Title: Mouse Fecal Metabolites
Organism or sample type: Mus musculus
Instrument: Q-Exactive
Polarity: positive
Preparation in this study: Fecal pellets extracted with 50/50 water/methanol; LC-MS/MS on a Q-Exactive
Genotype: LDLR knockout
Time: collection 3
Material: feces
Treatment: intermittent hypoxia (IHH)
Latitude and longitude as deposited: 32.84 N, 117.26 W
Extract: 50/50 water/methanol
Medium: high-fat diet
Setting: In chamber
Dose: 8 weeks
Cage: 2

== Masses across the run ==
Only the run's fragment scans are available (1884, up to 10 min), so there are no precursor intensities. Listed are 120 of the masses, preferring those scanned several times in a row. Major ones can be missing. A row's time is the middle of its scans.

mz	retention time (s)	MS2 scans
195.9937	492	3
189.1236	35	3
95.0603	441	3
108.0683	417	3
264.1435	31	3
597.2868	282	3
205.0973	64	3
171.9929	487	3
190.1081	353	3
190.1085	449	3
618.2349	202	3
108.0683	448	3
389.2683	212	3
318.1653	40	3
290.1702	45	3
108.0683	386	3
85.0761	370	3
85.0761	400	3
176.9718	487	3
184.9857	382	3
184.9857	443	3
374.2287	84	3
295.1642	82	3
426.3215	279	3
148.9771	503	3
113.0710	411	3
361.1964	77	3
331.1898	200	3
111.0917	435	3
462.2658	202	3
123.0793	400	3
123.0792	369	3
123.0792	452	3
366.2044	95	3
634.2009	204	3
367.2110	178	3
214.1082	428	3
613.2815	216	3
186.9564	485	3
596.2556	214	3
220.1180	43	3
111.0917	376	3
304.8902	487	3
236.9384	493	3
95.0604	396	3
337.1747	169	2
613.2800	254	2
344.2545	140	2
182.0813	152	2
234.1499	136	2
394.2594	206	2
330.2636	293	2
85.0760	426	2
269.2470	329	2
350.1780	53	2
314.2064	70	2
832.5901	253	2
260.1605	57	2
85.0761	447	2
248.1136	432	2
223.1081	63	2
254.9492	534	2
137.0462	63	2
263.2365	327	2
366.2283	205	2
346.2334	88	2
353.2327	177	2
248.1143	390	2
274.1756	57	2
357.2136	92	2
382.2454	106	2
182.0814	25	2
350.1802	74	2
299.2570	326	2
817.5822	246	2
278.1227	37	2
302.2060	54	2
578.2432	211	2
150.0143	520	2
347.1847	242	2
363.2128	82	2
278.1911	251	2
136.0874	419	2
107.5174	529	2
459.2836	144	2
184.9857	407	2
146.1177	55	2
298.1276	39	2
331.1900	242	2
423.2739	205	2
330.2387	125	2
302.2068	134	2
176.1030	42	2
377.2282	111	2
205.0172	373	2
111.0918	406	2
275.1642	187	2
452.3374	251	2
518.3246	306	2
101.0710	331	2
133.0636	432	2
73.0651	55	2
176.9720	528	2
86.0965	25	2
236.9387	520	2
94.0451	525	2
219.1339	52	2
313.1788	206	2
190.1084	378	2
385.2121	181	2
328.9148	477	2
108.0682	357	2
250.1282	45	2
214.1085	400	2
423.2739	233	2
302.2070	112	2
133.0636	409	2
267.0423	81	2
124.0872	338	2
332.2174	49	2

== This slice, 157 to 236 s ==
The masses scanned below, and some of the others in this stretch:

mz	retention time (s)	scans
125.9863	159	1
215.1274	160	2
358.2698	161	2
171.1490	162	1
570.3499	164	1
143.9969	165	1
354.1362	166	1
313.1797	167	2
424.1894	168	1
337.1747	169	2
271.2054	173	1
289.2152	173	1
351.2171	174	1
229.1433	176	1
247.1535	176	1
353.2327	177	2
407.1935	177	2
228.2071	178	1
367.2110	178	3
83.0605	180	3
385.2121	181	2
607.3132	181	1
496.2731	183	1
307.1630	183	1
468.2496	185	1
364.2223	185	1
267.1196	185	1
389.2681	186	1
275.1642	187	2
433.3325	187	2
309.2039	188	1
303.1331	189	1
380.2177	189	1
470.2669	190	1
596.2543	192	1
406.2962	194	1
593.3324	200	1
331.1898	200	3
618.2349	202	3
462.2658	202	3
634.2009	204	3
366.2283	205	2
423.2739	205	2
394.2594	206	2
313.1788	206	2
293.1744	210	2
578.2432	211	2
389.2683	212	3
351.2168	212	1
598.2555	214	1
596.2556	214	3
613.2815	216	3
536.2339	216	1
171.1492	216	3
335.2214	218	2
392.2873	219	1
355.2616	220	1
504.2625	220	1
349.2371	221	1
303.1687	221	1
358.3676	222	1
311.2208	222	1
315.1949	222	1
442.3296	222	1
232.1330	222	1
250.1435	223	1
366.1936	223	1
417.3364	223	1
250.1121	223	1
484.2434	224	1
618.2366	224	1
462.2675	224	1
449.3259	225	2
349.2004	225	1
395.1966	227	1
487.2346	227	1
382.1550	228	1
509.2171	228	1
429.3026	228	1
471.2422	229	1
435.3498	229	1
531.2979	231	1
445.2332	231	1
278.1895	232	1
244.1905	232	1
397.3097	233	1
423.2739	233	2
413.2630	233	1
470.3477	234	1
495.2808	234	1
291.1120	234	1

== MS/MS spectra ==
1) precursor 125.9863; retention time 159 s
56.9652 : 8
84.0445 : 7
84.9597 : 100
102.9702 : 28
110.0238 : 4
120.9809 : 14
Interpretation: Reads as calcium adduct ion (CaC3H4NO2+). Confidence 0.65.

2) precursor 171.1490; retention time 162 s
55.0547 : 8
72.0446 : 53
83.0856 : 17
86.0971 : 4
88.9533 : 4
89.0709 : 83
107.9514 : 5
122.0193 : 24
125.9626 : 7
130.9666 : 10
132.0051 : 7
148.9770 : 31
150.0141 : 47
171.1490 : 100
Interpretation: [M+H]+ of C9H18N2O; best candidate, uncertain: 3-Cyclohexyl-1,1-dimethylurea, CN(C)C(=O)NC1CCCCC1. Confidence 0.62.
Fragment ions: m/z 55.0547 C4H7+; m/z 72.0446 C3H6NO+; m/z 83.0856 C6H11+; m/z 86.0971 C5H12N+; m/z 89.0709 C3H9N2O+; m/z 171.1490 C9H19N2O+ (precursor)
Possible structures for C9H18N2O [M+H]+ (probability): 62% 3-Cyclohexyl-1,1-dimethylurea, CN(C)C(=O)NC1CCCCC1; 38% something else

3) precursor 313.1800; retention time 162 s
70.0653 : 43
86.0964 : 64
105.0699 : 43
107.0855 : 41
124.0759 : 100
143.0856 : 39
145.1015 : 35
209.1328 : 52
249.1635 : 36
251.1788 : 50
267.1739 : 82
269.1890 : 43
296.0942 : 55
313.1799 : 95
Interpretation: Precursor loses CO2 to 269.1890, CH2O2 to 267.1739, CH2O2 + H2O to 249.1635. Small ions: 145.1015 C11H13+, 143.0856 C11H11+, 107.0855 C8H11+, 105.0699 C8H9+, 86.0964 C5H12N+, 70.0653 C4H8N+.

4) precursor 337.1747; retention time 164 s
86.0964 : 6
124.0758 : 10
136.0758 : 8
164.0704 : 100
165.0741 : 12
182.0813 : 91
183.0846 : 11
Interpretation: Likely formula C17H24N2O5 ([M+H]+, ion C17H25N2O5+). A better scan would help confirm this. Confidence 0.80.
Fragment ions: m/z 86.0964 C5H12N+; m/z 124.0758 C7H10NO+; m/z 136.0758 C8H10NO+; m/z 164.0704 C9H10NO2+; m/z 182.0813 C9H12NO3+

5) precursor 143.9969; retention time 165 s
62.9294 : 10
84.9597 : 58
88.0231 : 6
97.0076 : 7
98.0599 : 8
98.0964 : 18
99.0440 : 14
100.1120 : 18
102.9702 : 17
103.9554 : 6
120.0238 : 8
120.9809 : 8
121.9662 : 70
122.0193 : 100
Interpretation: Reads as inorganic or metal-containing ion. A better scan would help confirm this. Confidence 0.78.

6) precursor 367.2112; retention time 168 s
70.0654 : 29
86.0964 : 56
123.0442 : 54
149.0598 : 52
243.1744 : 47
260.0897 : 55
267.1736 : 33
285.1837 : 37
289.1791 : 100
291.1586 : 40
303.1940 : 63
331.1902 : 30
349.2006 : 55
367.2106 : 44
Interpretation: Precursor loses H2O to 349.2006, 2 H2O to 331.1902, CH2O2 + H2O to 303.1940. Small ions: 86.0964 C5H12N+, 70.0654 C4H8N+. Tentative formulas, best first: C21H27N4O2+, score 0.17.

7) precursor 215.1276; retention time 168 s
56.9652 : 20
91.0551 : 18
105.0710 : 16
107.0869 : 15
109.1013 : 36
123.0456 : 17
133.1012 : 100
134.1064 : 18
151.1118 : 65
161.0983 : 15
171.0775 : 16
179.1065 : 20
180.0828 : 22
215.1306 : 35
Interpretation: A weak lead: FA 11:2;O2, C11H18O4, [M+H]+. Confidence 0.63.
Fragment ions: m/z 91.0551 C7H7+; m/z 105.0710 C8H9+; m/z 109.1013 C8H13+; m/z 133.1012 C10H13+; m/z 151.1118 C10H15O+; m/z 179.1065 C11H15O2+

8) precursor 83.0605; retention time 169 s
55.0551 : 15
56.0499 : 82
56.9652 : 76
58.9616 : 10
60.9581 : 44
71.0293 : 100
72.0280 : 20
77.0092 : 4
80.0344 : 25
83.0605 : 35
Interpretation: Ion formula C4H7N2+; adduct and structure open. A better scan would help confirm this. Much of the strong signal is not assigned to this ion.

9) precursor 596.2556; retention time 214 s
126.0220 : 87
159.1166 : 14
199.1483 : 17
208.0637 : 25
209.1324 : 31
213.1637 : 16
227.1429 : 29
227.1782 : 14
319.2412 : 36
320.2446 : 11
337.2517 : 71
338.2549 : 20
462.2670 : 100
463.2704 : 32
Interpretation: [M+H]+ of C26H45NO10S2; a weak lead is 3-Sulfocholyltaurine, CC(CCC(=O)NCCS(=O)(=O)O)C1CCC2C3C(O)CC4CC(OS(=O)(=O)O)CCC4(C)C3CC(O)C12C or something close to it. Confidence 0.52. Likely class: Steroids and steroid derivatives.
Fragment ions: m/z 126.0220 C2H8NO3S+; m/z 159.1166 C12H15+; m/z 199.1483 C15H19+; m/z 208.0637 C7H14NO4S+; m/z 209.1324 C16H17+; m/z 213.1637 C16H21+; m/z 227.1429 C16H19O+; m/z 227.1782 C17H23+; m/z 319.2412 C24H31+; m/z 337.2517 C24H33O+; m/z 462.2670 C22H40NO9+
Possible structures for C26H45NO10S2 [M+H]+ (probability): 40% 3-Sulfocholyltaurine, CC(CCC(=O)NCCS(=O)(=O)O)C1CCC2C3C(O)CC4CC(OS(=O)(=O)O)CCC4(C)C3CC(O)C12C; 13% CC(CCC(=O)NCCS(=O)(=O)O)C1CCC2C3C(OS(=O)(=O)O)CC4CC(O)CCC4(C)C3CC(O)C12C; 6% CC(CCC(=O)NCCS(=O)(=O)O)C1CCC2C3C(OS(=O)(=O)O)C(O)C4CC(O)CCC4(C)C3CCC12C; 41% something else

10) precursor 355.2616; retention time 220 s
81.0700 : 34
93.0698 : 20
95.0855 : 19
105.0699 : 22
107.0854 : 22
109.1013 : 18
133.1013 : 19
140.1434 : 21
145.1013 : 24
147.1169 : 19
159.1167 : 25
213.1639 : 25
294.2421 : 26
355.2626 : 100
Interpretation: [M+H-2H2O]+ of C24H38O4; a weak lead is CC(CCC(=O)O)C1CCC2C3CC(=O)C4CC(O)CCC4(C)C3CCC12C or something close to it. Confidence 0.58. Likely class: Steroids and steroid derivatives.
Fragment ions: m/z 81.0700 C6H9+; m/z 93.0698 C7H9+; m/z 95.0855 C7H11+; m/z 105.0699 C8H9+; m/z 107.0854 C8H11+; m/z 109.1013 C8H13+; m/z 133.1013 C10H13+; m/z 145.1013 C11H13+; m/z 147.1169 C11H15+; m/z 159.1167 C12H15+; m/z 213.1639 C16H21+; m/z 355.2626 C24H35O2+ (precursor)

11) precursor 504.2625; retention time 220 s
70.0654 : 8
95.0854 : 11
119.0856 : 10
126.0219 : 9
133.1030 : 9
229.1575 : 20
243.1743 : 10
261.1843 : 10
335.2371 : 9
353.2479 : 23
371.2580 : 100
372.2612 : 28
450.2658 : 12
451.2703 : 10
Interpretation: Ion formula C24H42NO8S+; adduct and structure open.

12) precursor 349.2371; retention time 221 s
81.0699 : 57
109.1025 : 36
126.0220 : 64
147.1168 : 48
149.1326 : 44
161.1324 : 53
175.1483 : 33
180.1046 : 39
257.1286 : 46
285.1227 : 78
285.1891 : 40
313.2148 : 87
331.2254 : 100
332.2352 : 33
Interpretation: Likely formula C21H32O4 ([M+H]+, ion C21H33O4+). Confidence 0.72.
Fragment ions: m/z 81.0699 C6H9+; m/z 147.1168 C11H15+; m/z 149.1326 C11H17+; m/z 161.1324 C12H17+; m/z 175.1483 C13H19+; m/z 313.2148 C21H29O2+; m/z 331.2254 C21H31O3+; m/z 332.2352 C21H32O3+•
Possible structures for C21H32O4 [M+H]+ (probability): 39% Alfadolone, CC12CC(=O)C3C(CCC4CC(O)CCC43C)C1CCC2C(=O)CO; 10% CC(=O)C1(O)CCC2C3CCC4CC(O)CCC4(C)C3C(=O)CC21C; 51% something else

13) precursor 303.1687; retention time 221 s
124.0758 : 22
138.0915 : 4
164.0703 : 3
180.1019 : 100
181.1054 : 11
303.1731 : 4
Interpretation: Tentative composition C17H23N2O3+. Confidence 0.53.
Fragment ions: m/z 124.0758 C7H10NO+; m/z 180.1019 C10H14NO2+; m/z 303.1731 C17H23N2O3+ (precursor)

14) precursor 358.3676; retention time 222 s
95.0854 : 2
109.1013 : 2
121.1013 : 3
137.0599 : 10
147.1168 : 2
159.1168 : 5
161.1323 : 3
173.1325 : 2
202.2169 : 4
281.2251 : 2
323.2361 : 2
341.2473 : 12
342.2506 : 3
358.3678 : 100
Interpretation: Tentative composition C22H48NO2+. A better scan would help confirm this.

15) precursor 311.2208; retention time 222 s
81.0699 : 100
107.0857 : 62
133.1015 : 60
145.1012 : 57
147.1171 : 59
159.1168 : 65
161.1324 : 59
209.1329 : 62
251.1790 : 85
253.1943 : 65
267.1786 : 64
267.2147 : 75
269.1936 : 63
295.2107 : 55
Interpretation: Small ions: 161.1324 C12H17+, 147.1171 C11H15+, 133.1015 C10H13+, 107.0857 C8H11+, 81.0699 C6H9+.

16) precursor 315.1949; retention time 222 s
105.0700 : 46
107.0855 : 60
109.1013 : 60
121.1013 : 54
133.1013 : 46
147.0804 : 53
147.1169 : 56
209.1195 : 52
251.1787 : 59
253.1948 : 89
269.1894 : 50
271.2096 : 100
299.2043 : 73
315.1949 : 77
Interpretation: Precursor loses CH2O2 to 269.1894, CH2O2 + H2O to 251.1787. Small ions: 147.1169 C11H15+, 133.1013 C10H13+, 121.1013 C9H13+, 109.1013 C8H13+, 107.0855 C8H11+, 105.0700 C8H9+.

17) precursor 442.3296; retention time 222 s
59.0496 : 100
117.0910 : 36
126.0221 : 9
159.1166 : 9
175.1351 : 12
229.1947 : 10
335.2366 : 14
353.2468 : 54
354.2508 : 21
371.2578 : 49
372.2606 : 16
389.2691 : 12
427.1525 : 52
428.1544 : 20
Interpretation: Small ions: 159.1166 C12H15+, 59.0496 C3H7O+.

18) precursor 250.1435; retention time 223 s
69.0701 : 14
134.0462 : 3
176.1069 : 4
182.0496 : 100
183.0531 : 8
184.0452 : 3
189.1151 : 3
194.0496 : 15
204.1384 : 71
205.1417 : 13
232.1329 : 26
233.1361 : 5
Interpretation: Ion formula C14H20NO3+; adduct and structure open.

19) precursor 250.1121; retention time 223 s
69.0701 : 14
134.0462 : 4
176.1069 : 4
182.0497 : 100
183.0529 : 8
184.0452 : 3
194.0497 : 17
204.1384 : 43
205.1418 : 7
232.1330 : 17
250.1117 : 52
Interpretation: [M+H]+ of C11H15N5S; best candidate, uncertain: N-(3-methylbut-2-enyl)-2-methylsulfanyl-7H-purin-6-amine, CSc1nc(NCC=C(C)C)c2[nH]cnc2n1. Confidence 0.69.
Fragment ions: m/z 69.0701 C5H9+; m/z 182.0497 C6H8N5S+; m/z 194.0497 C7H8N5S+; m/z 204.1384 C11H16N4+•; m/z 250.1117 C11H16N5S+ (precursor)
Possible structures for C11H15N5S [M+H]+ (probability): 69% N-(3-methylbut-2-enyl)-2-methylsulfanyl-7H-purin-6-amine, CSc1nc(NCC=C(C)C)c2[nH]cnc2n1; 31% something else

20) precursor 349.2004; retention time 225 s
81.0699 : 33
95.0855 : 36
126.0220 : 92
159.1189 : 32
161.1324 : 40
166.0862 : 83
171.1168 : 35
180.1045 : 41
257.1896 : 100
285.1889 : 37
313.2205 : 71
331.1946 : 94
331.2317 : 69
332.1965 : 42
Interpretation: Likely formula C20H28O5 ([M+H]+, ion C20H29O5+). Confidence 0.86.
Fragment ions: m/z 81.0699 C6H9+; m/z 95.0855 C7H11+; m/z 161.1324 C12H17+; m/z 171.1168 C13H15+; m/z 257.1896 C18H25O+

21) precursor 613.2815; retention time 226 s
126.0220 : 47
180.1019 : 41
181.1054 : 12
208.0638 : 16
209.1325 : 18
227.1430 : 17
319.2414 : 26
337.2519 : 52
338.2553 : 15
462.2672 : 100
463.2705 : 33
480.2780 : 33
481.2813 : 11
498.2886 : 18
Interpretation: This mass peaks at the same time as that of scan 9, and the two masses fit one molecule, C26H45NO10S2, as [M+H]+ there and [M+NH4]+ here. [M+NH4]+ of C26H45NO10S2; a weak lead is 3-Sulfocholyltaurine, CC(CCC(=O)NCCS(=O)(=O)O)C1CCC2C3C(O)CC4CC(OS(=O)(=O)O)CCC4(C)C3CC(O)C12C or something close to it. Confidence 0.52. Likely class: Steroids and steroid derivatives.
Fragment ions: m/z 126.0220 C2H8NO3S+; m/z 180.1019 C10H14NO2+; m/z 208.0638 C7H14NO4S+; m/z 227.1430 C16H19O+; m/z 462.2672 C22H40NO9+; m/z 498.2886 C23H48NO6S2+
Possible structures for C26H45NO10S2 [M+NH4]+ (probability): 28% 3-Sulfocholyltaurine, CC(CCC(=O)NCCS(=O)(=O)O)C1CCC2C3C(O)CC4CC(OS(=O)(=O)O)CCC4(C)C3CC(O)C12C; 14% CC(CCC(=O)NCCS(=O)(=O)O)C1CCC2C3C(OS(=O)(=O)O)CC4CC(O)CCC4(C)C3CC(O)C12C; 3% CC(CCC(=O)NCCS(=O)(=O)O)C1CCC2C3C(O)CC4CC(O)CCC4(C)C3CC(OS(=O)(=O)O)C12C (in silico); 55% something else

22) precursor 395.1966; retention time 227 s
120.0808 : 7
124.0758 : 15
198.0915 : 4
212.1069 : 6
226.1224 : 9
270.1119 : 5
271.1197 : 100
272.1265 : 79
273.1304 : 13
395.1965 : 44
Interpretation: Tentative composition C23H27N2O4+. Confidence 0.81.
Fragment ions: m/z 120.0808 C8H10N+; m/z 124.0758 C7H10NO+; m/z 212.1069 C14H14NO+; m/z 226.1224 C15H16NO+; m/z 270.1119 C16H16NO3+; m/z 271.1197 C16H17NO3+•; m/z 272.1265 C16H18NO3+; m/z 395.1965 C23H27N2O4+ (precursor)

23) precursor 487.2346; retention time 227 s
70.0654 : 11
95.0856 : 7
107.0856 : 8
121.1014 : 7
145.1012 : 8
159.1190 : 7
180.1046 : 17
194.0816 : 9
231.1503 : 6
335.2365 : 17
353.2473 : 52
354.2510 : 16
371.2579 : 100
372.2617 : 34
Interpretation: Small ions: 145.1012 C11H13+, 121.1014 C9H13+, 107.0856 C8H11+, 95.0856 C7H11+, 70.0654 C4H8N+.

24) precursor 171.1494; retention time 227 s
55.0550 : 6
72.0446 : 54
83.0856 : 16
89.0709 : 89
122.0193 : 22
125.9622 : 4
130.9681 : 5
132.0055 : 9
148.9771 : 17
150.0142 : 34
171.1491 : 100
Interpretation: [M+H]+ of C9H18N2O; best candidate, uncertain: 3-Cyclohexyl-1,1-dimethylurea, CN(C)C(=O)NC1CCCCC1. Confidence 0.63.
Fragment ions: m/z 55.0550 C4H7+; m/z 72.0446 C3H6NO+; m/z 83.0856 C6H11+; m/z 89.0709 C3H9N2O+; m/z 171.1491 C9H19N2O+ (precursor)
Possible structures for C9H18N2O [M+H]+ (probability): 63% 3-Cyclohexyl-1,1-dimethylurea, CN(C)C(=O)NC1CCCCC1; 37% something else

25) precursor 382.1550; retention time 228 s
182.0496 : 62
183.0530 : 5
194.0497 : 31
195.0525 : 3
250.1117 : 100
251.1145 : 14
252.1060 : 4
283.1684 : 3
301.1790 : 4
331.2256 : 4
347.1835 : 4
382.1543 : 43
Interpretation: [M+H]+ of C16H23N5O4S, probably CSc1nc(NCC=C(C)C)c2ncn(C3OC(CO)C(O)C3O)c2n1. Confidence 0.74.
Fragment ions: m/z 182.0496 C6H8N5S+; m/z 194.0497 C7H8N5S+; m/z 250.1117 C11H16N5S+ (*n1cnc2c(NCC=C(C)C)nc(SC)nc21); m/z 252.1060 C13H18NO2S+; m/z 382.1543 C16H24N5O4S+ (precursor)
Possible structures for C16H23N5O4S [M+H]+ (probability): 74% CSc1nc(NCC=C(C)C)c2ncn(C3OC(CO)C(O)C3O)c2n1; 26% something else

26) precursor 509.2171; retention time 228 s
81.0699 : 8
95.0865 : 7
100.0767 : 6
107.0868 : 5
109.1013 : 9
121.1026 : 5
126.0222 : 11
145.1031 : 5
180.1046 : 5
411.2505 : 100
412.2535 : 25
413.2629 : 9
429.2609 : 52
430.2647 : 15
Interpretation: Likely formula C24H38O8S ([M+Na]+, ion C24H38NaO8S+). A better scan would help confirm this. Confidence 0.87.
Fragment ions: m/z 81.0699 C6H9+; m/z 95.0865 C7H11+; m/z 109.1013 C8H13+; m/z 411.2505 C24H36NaO4+; m/z 429.2609 C24H38NaO5+

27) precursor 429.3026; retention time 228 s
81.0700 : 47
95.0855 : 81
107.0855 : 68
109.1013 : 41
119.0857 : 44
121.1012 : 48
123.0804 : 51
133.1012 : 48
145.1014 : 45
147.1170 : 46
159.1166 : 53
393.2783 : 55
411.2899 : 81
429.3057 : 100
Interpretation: Tentative formulas, best first: C27H41O4+, score 0.62. Assuming C27H41O4+: fragments: 411.2899 C27H39O3+, 393.2783 C27H37O2+, 159.1166 C12H15+, 147.1170 C11H15+, 145.1014 C11H13+, 133.1012 C10H13+, 123.0804 C8H11O+, 121.1012 C9H13+, 119.0857 C9H11+, 109.1013 C8H13+, 107.0855 C8H11+, 95.0855 C7H11+, 81.0700 C6H9+.

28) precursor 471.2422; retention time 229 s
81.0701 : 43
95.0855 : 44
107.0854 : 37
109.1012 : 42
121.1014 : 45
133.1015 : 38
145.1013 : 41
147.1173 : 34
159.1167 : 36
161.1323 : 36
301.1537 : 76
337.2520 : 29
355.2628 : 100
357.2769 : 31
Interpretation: Tentative composition C24H39O7S+. Confidence 0.74.
Fragment ions: m/z 81.0701 C6H9+; m/z 95.0855 C7H11+; m/z 107.0854 C8H11+; m/z 109.1012 C8H13+; m/z 121.1014 C9H13+; m/z 133.1015 C10H13+; m/z 145.1013 C11H13+; m/z 147.1173 C11H15+; m/z 159.1167 C12H15+; m/z 161.1323 C12H17+

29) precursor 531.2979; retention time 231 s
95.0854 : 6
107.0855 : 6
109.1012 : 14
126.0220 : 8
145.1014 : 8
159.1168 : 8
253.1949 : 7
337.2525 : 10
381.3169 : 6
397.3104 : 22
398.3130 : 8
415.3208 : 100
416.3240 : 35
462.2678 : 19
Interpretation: Likely formula C27H46O8S ([M+H]+, ion C27H47O8S+).

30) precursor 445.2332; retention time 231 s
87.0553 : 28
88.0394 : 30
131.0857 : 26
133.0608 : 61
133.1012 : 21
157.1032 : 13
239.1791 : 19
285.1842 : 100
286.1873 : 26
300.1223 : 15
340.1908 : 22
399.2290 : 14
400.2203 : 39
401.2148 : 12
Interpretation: Likely formula C24H32N2O6 ([M+H]+, ion C24H33N2O6+). Confidence 0.74.
Fragment ions: m/z 87.0553 C3H7N2O+; m/z 88.0394 C3H6NO2+; m/z 131.0857 C10H11+; m/z 133.0608 C4H9N2O3+; m/z 133.1012 C10H13+; m/z 239.1791 C18H23+; m/z 285.1842 C19H25O2+; m/z 300.1223 C17H18NO4+; m/z 340.1908 C21H26NO3+; m/z 399.2290 C23H31N2O4+

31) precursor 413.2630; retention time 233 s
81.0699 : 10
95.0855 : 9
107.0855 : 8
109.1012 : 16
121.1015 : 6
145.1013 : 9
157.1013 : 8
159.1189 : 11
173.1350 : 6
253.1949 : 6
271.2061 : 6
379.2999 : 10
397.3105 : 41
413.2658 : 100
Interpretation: Likely formula C24H38O4 ([M+Na]+, ion C24H38NaO4+). Confidence 0.85. Likely class: Steroids and steroid derivatives.
Fragment ions: m/z 81.0699 C6H9+; m/z 95.0855 C7H11+; m/z 107.0855 C8H11+; m/z 109.1012 C8H13+; m/z 121.1015 C9H13+; m/z 145.1013 C11H13+; m/z 157.1013 C12H13+; m/z 253.1949 C19H25+; m/z 271.2061 C19H27O+; m/z 413.2658 C24H38NaO4+ (precursor)
Possible structures for C24H38O4 [M+Na]+ (probability): 18% Apocholic acid, CC(CCC(=O)O)C1CCC2=C3CCC4CC(O)CCC4(C)C3CC(O)C21C; 10% CC(CCC(=O)O)C1CCC2C3CC(=O)C4CC(O)CCC4(C)C3CCC12C; 8% 3a,7k-chenodeoxy-cholic-acid, CC(CCC(=O)O)C1CCC2C3C(=O)CC4CC(O)CCC4(C)C3CCC12C; 3% 3beta-Hydroxy-11-oxo-5beta-cholan-24-oic Acid, CC(CCC(=O)O)C1CCC2C3CCC4CC(O)CCC4(C)C3C(=O)CC12C; 61% something else

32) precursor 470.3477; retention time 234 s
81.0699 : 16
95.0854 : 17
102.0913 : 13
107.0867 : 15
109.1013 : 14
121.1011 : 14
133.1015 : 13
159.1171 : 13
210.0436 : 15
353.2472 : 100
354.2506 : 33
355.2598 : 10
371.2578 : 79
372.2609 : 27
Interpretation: Tentative composition C26H48NO6+. Confidence 0.59.
Fragment ions: m/z 81.0699 C6H9+; m/z 95.0854 C7H11+; m/z 107.0867 C8H11+; m/z 109.1013 C8H13+; m/z 121.1011 C9H13+; m/z 133.1015 C10H13+; m/z 159.1171 C12H15+; m/z 353.2472 C24H33O2+; m/z 371.2578 C24H35O3+
Possible structures for C26H44O6 [M+NH4]+ (probability): 12% COC1(OC)CCC2(C)C(CC(O)C3C2CC(O)C2(C)C(C(C)CCC(=O)O)CCC32)C1 (in silico); 88% something else

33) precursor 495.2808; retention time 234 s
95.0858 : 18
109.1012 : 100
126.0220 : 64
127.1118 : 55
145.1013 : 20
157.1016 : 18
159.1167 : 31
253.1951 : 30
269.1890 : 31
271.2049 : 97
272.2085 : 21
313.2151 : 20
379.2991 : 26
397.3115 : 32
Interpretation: Small ions: 159.1167 C12H15+, 157.1016 C12H13+, 145.1013 C11H13+, 109.1012 C8H13+, 95.0858 C7H11+.

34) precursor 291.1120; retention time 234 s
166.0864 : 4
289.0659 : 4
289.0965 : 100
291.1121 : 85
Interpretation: Tentative formulas, best first: C18H15N2O2+, score 0.68. Top candidate: [M+H]+ of C18H14N2O2.

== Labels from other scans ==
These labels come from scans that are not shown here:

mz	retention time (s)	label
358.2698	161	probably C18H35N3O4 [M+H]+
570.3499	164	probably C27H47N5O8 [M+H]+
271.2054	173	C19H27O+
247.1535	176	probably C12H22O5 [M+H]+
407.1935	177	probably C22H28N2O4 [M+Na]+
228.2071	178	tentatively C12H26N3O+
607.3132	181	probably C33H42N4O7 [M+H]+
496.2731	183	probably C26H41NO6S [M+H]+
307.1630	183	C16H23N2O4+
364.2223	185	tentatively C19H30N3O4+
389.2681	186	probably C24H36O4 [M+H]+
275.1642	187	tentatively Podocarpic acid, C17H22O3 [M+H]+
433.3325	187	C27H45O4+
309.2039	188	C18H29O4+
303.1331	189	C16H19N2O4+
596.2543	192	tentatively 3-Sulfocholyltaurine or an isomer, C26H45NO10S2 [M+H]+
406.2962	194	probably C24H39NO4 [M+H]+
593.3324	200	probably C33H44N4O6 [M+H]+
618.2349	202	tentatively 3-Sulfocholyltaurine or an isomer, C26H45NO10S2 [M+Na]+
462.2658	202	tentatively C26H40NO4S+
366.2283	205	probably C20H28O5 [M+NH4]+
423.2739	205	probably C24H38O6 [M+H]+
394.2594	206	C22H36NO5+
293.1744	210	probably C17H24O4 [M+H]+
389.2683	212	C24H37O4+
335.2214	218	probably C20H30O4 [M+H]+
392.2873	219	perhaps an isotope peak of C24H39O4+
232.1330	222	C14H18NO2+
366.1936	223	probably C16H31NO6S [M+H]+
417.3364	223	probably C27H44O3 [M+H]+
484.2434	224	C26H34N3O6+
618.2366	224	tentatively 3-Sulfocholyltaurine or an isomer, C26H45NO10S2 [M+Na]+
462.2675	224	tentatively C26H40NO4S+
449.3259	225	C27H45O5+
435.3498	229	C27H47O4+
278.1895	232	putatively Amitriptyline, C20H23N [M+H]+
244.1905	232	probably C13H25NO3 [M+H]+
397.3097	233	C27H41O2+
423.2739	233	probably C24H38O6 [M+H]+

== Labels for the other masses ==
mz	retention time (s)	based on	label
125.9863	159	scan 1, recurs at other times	probably a calcium adduct ion (perhaps background, or a peak's tail)
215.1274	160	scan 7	tentatively FA 11:2;O2, C11H18O4 [M+H]+
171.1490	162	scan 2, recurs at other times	tentatively 3-Cyclohexyl-1,1-dimethylurea, C9H18N2O [M+H]+ (perhaps background, or a peak's tail)
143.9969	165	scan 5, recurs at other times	probably an inorganic or metal-containing ion (perhaps background, or a peak's tail)
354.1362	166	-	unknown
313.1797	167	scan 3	unknown
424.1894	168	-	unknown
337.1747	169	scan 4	probably C17H24N2O5 [M+H]+
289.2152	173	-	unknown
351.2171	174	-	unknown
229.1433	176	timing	probably [M+H-H2O]+ of the molecule that gives 247.1535 (C12H22O5)
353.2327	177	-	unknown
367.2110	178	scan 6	unknown
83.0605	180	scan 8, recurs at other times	probably C4H7N2+ (the spectrum may be mixed) (perhaps background, or a peak's tail)
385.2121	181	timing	probably [M+H]+ of the molecule that gives 407.1935 (C22H28N2O4)
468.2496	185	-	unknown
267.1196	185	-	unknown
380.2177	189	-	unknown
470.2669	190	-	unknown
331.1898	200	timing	probably [M+H-H2O]+ of the molecule that gives 366.2283 (C20H28O5)
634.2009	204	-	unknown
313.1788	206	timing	probably [M+H-2H2O]+ of the molecule that gives 366.2283 (C20H28O5)
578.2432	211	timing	probably [M+H-H2O]+ of the molecule that gives 596.2556 (tentatively 3-Sulfocholyltaurine or an isomer)
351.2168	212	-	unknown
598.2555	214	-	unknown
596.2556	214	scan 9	tentatively 3-Sulfocholyltaurine or an isomer, C26H45NO10S2 [M+H]+
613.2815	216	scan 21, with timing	probably [M+NH4]+ of the molecule that gives 596.2556 (tentatively 3-Sulfocholyltaurine or an isomer)
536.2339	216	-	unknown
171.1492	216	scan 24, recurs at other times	tentatively 3-Cyclohexyl-1,1-dimethylurea, C9H18N2O [M+H]+ (perhaps background, or a peak's tail)
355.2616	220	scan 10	tentatively CC(CCC(=O)O)C1CCC2C3CC(=O)C4CC(O)CCC4(C)C3CCC12C or an isomer, C24H38O4 [M+H-2H2O]+
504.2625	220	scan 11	probably C24H42NO8S+
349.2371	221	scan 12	probably C21H32O4 [M+H]+
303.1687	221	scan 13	tentatively C17H23N2O3+
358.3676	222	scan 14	tentatively C22H48NO2+
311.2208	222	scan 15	unknown
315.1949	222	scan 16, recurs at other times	unknown (perhaps background, or a peak's tail)
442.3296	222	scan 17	unknown
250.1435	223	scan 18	probably C14H20NO3+
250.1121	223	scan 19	tentatively N-(3-methylbut-2-enyl)-2-methylsulfanyl-7H-purin-6-amine, C11H15N5S [M+H]+
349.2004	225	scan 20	probably C20H28O5 [M+H]+
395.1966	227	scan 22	tentatively C23H27N2O4+
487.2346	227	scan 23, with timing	probably [M+H]+ of the molecule that gives 509.2171 (C24H38O8S)
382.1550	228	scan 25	likely CSc1nc(NCC=C(C)C)c2ncn(C3OC(CO)C(O)C3O)c2n1, C16H23N5O4S [M+H]+
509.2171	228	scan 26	probably C24H38O8S [M+Na]+
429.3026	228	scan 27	unknown
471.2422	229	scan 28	tentatively C24H39O7S+
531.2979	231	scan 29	probably C27H46O8S [M+H]+
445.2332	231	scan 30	probably C24H32N2O6 [M+H]+
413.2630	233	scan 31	probably C24H38O4 [M+Na]+
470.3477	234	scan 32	tentatively C26H48NO6+
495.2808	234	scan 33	unknown
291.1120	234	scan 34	unknown

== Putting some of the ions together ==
- At 176 s, 2 masses probably come from one molecule, C12H22O5: 247.1535 [M+H]+ and 229.1433 [M+H-H2O]+.
- At 177 s, 2 masses probably come from one molecule, C22H28N2O4: 407.1935 [M+Na]+ and 385.2121 [M+H]+.
- At 205 s, 3 masses probably come from one molecule, C20H28O5: 366.2283 [M+NH4]+, 331.1898 [M+H-H2O]+ and 313.1788 [M+H-2H2O]+.
- At 214 s, 3 masses probably come from one molecule, tentatively 3-Sulfocholyltaurine or an isomer (C26H45NO10S2): 596.2556 [M+H]+, 613.2815 [M+NH4]+ and 578.2432 [M+H-H2O]+.
- At 228 s, 2 masses probably come from one molecule, C24H38O8S: 509.2171 [M+Na]+ and 487.2346 [M+H]+.